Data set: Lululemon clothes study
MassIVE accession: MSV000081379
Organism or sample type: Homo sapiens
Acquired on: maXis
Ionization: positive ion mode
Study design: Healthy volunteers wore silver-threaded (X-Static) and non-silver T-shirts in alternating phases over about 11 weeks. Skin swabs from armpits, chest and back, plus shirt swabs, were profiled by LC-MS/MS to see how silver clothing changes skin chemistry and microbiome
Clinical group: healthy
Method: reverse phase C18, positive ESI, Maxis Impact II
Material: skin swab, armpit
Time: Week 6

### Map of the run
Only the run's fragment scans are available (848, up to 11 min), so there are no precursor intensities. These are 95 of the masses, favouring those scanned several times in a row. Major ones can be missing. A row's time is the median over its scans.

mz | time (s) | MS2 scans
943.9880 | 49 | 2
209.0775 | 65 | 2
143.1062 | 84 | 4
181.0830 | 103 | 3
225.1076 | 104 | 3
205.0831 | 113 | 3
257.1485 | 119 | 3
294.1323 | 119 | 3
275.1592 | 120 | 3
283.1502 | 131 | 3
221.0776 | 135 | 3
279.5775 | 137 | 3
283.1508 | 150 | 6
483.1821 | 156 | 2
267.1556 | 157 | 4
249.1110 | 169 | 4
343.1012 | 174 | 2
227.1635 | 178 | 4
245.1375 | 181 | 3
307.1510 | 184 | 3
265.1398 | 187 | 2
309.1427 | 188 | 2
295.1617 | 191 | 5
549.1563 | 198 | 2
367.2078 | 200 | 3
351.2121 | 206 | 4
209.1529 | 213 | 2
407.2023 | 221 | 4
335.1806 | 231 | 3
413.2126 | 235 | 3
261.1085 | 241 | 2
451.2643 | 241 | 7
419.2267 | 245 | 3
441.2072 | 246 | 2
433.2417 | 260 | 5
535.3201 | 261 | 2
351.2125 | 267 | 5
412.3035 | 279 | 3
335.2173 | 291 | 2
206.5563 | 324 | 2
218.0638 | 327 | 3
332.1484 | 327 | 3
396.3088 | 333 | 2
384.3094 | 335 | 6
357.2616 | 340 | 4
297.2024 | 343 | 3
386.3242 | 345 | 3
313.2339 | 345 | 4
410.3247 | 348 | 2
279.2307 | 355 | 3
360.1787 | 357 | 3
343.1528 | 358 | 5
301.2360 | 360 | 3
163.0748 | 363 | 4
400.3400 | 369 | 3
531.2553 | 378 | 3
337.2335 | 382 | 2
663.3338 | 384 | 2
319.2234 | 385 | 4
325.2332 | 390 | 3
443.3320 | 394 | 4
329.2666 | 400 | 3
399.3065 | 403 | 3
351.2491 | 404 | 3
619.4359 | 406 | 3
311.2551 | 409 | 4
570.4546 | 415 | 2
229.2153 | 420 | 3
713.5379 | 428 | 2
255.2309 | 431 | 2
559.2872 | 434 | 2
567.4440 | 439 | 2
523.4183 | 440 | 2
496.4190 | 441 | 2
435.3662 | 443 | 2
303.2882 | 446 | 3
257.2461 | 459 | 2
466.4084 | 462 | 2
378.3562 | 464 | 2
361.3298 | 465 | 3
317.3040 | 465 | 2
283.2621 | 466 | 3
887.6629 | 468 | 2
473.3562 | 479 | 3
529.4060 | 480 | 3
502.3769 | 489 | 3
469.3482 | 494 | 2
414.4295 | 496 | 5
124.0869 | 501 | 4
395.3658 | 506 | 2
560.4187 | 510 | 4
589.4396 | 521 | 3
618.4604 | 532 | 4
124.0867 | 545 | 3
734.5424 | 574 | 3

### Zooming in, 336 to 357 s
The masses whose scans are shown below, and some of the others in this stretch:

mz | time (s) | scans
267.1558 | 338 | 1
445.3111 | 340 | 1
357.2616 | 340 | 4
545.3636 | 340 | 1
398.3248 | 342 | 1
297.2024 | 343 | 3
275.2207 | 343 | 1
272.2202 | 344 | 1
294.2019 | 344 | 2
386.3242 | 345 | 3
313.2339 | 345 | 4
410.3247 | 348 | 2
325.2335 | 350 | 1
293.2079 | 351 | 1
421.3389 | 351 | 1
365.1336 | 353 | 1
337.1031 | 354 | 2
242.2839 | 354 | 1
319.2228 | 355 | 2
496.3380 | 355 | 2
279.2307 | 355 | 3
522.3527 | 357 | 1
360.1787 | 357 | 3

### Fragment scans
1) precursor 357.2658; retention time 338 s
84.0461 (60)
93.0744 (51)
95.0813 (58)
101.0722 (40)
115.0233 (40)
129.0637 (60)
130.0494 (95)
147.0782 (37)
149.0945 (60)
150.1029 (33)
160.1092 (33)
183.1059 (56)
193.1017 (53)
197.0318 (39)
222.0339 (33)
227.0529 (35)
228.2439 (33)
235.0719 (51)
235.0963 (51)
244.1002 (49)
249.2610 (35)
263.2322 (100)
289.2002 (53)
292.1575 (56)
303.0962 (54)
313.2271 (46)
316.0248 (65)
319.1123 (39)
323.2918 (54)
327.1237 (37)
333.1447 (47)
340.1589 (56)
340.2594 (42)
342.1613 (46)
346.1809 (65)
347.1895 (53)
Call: Tentative composition C20H37O5+. A better scan would help confirm this. Much of the strong signal is not assigned to this ion.

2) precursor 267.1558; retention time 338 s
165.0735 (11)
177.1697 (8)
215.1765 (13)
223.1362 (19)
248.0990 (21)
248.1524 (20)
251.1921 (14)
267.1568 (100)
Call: Tentative composition C13H24NaO4+. This ion alone may not settle the call.

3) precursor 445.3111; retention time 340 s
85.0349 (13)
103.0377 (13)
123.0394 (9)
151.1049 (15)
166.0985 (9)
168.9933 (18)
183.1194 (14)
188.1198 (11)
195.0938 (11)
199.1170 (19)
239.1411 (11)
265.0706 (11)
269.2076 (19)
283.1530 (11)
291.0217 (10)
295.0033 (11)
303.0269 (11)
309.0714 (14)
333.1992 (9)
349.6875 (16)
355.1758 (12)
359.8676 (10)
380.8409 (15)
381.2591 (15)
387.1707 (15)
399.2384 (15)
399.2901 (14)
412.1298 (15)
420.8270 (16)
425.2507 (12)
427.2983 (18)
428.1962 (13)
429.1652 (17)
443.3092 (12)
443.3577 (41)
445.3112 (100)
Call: The ion is C22H46NaO7+. This ion alone may not settle the call. Much of the strong signal is not assigned to this ion.

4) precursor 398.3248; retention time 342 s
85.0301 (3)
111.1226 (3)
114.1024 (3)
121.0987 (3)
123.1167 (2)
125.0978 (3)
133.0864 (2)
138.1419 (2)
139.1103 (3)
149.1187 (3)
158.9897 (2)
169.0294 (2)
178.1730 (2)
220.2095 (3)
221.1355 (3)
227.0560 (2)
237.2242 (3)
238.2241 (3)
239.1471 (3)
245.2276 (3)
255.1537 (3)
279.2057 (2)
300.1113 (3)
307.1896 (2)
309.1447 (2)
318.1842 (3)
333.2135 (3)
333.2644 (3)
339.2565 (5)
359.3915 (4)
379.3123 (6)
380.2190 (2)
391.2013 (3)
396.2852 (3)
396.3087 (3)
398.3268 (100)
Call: Tentative composition C23H44NO4+. A better scan would help confirm this.

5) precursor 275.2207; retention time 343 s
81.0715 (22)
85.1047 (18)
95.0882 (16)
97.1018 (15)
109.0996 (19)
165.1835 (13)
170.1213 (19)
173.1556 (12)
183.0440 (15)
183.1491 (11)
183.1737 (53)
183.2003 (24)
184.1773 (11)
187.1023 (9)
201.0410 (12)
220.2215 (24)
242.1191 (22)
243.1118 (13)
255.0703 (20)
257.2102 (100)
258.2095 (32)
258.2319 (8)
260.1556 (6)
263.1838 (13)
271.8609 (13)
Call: A weak lead: MG 12:0, C15H30O4, [M+H]+.

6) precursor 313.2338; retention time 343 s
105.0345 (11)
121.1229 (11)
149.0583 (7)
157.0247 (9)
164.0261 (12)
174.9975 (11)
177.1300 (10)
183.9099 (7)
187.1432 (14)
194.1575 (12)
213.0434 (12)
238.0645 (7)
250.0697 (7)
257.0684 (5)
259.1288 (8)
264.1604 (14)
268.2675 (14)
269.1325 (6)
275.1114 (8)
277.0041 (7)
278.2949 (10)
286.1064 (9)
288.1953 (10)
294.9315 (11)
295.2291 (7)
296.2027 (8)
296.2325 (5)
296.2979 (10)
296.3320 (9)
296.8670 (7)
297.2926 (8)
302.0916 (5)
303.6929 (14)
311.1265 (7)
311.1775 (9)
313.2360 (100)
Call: Tentative composition C18H33O4+. A better scan would help confirm this.

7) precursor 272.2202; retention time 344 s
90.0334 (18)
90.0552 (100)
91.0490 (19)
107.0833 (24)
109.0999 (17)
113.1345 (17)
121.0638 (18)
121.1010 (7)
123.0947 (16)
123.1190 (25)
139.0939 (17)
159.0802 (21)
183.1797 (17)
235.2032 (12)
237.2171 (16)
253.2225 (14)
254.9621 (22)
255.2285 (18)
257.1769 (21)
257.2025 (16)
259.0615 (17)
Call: Ion C15H30NO3+, likely [M+H]+ of C15H29NO3; structure open. Much of the strong signal is not assigned to this ion.

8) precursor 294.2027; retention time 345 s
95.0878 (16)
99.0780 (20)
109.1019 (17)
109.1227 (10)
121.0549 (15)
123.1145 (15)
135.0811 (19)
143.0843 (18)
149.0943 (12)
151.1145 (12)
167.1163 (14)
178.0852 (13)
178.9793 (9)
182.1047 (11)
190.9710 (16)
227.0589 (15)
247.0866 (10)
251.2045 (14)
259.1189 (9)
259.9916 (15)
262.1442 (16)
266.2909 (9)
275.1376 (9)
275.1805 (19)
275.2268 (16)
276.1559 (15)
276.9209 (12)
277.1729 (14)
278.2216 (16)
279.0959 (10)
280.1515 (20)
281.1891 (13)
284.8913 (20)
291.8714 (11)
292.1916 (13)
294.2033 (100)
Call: Appears at about the same time as scan 7, and the two masses fit one molecule, C15H29NO3, as [M+H]+ there and [M+Na]+ here. So this ion is probably C15H29NNaO3+.

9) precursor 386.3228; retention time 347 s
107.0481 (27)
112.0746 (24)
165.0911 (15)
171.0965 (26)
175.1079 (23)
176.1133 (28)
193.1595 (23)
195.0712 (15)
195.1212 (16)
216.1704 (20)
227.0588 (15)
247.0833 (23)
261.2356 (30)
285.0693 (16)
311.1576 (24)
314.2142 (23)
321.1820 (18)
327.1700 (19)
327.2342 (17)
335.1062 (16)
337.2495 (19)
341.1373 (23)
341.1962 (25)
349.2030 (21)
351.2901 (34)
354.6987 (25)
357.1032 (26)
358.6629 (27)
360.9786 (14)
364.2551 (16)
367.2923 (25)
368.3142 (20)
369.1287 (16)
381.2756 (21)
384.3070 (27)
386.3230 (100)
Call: Tentative composition C22H44NO4+. A better scan would help confirm this. Much of the strong signal is not assigned to this ion.

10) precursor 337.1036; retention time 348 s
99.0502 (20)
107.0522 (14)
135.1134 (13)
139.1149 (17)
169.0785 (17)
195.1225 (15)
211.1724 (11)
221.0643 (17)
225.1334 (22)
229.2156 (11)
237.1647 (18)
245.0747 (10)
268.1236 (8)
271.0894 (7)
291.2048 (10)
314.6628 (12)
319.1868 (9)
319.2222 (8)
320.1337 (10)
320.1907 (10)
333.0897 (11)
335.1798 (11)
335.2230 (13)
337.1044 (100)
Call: Tentative composition C18H18NaO5+. This ion alone may not settle the call. Much of the strong signal is not assigned to this ion.

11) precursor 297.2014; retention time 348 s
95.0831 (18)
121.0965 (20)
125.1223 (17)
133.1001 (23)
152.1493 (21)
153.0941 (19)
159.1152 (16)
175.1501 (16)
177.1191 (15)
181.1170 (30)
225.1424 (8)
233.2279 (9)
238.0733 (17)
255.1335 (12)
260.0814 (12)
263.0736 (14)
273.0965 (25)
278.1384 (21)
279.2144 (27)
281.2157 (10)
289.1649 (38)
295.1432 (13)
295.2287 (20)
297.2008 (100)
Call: Comes out with scan 5, and the two masses fit one molecule, C15H30O4, as [M+H]+ there and [M+Na]+ here. That would make the ion C15H30NaO4+.

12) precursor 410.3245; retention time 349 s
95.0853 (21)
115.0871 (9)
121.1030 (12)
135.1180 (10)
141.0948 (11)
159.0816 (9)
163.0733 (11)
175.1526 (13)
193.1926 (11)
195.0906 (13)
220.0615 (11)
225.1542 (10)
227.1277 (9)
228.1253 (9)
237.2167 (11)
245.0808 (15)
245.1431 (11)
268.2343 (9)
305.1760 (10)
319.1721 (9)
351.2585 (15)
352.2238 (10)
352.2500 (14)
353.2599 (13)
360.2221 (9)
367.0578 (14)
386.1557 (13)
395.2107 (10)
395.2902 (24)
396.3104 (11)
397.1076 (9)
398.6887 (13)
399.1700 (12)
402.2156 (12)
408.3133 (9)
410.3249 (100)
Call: Tentative composition C24H44NO4+. A better scan would help confirm this.

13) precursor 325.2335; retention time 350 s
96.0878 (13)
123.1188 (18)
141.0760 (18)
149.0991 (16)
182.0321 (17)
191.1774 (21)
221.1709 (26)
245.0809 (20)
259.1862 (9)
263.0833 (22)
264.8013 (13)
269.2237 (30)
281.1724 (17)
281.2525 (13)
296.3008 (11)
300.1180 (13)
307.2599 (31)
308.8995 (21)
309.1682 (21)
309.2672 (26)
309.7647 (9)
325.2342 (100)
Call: Tentative composition C17H34NaO4+. This ion alone may not settle the call. Much of the strong signal is not assigned to this ion.

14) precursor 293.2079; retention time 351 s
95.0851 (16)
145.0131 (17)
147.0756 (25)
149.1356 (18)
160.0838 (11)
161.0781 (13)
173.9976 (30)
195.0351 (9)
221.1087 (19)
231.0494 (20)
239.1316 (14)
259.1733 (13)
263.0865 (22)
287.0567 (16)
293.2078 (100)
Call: Tentative composition C18H29O3+. A better scan would help confirm this. Much of the strong signal is not assigned to this ion.

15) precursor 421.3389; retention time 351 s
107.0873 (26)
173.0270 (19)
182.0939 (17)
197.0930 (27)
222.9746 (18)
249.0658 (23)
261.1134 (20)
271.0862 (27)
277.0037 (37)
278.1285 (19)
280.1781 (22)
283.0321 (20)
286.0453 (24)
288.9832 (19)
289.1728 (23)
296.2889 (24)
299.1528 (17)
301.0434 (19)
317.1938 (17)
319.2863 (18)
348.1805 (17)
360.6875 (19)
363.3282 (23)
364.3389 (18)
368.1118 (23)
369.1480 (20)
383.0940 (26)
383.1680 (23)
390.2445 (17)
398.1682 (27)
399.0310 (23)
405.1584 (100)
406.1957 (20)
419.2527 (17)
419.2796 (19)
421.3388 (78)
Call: The ion is C23H46N2NaO3+. This ion alone may not settle the call. Much of the strong signal is not assigned to this ion.

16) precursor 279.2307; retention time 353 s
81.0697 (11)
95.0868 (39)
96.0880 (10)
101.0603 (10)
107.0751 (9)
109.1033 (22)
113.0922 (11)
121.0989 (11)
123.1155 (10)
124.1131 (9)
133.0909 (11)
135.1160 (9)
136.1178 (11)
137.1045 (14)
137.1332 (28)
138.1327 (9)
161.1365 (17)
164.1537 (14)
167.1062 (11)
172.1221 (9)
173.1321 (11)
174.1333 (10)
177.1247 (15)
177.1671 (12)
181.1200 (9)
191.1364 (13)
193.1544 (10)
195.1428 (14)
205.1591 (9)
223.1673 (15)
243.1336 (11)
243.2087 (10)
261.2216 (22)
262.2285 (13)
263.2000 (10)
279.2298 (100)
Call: The ion is C18H31O2+.

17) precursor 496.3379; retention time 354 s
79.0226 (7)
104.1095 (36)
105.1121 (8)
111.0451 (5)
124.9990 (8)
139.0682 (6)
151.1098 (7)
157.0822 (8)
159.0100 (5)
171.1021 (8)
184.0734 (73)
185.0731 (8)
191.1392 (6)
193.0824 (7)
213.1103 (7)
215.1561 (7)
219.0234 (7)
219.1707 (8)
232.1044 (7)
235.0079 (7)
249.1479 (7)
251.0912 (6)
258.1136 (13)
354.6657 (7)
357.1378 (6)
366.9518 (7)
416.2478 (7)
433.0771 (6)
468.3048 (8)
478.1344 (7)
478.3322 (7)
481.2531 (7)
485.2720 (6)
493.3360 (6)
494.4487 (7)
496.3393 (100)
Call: The ion is C24H51NO7P+. (p = 0.98). Likely class: Glycerophospholipids.
Annotated peaks:
- 496.3393 = C24H51NO7P+ (precursor)
- 478.3322 = C24H49NO6P+ (H2O lost)
- 468.3048 = C22H47NO7P+ (C2H4 lost)
- 249.1479 = C15H21O3+
- 213.1103 = C11H17O4+
- 184.0734 = C5H15NO4P+
- 171.1021 = C9H15O3+
- 124.9990 = C2H6O4P+
- 111.0451 = C6H7O2+

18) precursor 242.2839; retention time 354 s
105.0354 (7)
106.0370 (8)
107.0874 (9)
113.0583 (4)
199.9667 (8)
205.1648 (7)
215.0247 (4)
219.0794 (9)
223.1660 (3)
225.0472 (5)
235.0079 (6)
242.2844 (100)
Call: Tentative composition C16H36N+.

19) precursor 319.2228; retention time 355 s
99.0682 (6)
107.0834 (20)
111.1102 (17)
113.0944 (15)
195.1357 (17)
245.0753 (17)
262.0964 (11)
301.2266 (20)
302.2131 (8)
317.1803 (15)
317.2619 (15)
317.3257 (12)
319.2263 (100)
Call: Tentative composition C20H31O3+. A better scan would help confirm this.

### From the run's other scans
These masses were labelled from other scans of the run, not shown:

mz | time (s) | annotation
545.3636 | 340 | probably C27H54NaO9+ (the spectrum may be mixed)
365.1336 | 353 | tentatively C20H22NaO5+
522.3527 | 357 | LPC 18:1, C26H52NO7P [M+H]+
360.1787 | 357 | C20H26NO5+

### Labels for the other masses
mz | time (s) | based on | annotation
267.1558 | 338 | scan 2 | tentatively C13H24NaO4+
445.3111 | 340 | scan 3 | probably C22H46NaO7+ (the spectrum may be mixed)
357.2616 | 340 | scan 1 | tentatively C20H37O5+ (the spectrum may be mixed)
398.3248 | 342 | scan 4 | tentatively C23H44NO4+
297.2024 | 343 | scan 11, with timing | probably [M+Na]+ of the molecule that gives 275.2207 (tentatively MG 12:0)
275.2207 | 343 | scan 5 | tentatively MG 12:0, C15H30O4 [M+H]+
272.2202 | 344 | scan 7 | probably C15H29NO3 [M+H]+ (the spectrum may be mixed)
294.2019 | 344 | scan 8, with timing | probably [M+Na]+ of the molecule that gives 272.2202 (C15H29NO3)
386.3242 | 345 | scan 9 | tentatively C22H44NO4+ (the spectrum may be mixed)
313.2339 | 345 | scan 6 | tentatively C18H33O4+
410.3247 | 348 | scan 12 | tentatively C24H44NO4+
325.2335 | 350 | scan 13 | tentatively C17H34NaO4+ (the spectrum may be mixed)
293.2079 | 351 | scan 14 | tentatively C18H29O3+ (the spectrum may be mixed)
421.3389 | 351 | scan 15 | probably C23H46N2NaO3+ (the spectrum may be mixed)
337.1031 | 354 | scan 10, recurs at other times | tentatively C18H18NaO5+ (the spectrum may be mixed) (perhaps background, or a peak's tail)
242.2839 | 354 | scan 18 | tentatively C16H36N+
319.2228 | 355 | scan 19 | tentatively C20H31O3+
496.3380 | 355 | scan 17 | C24H51NO7P+
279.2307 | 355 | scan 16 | probably C18H31O2+

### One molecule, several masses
- At 343 s, 2 masses probably come from one molecule, tentatively MG 12:0 (C15H30O4): 275.2207 [M+H]+ and 297.2024 [M+Na]+.
- At 344 s, 2 masses probably come from one molecule, C15H29NO3: 272.2202 [M+H]+ and 294.2019 [M+Na]+.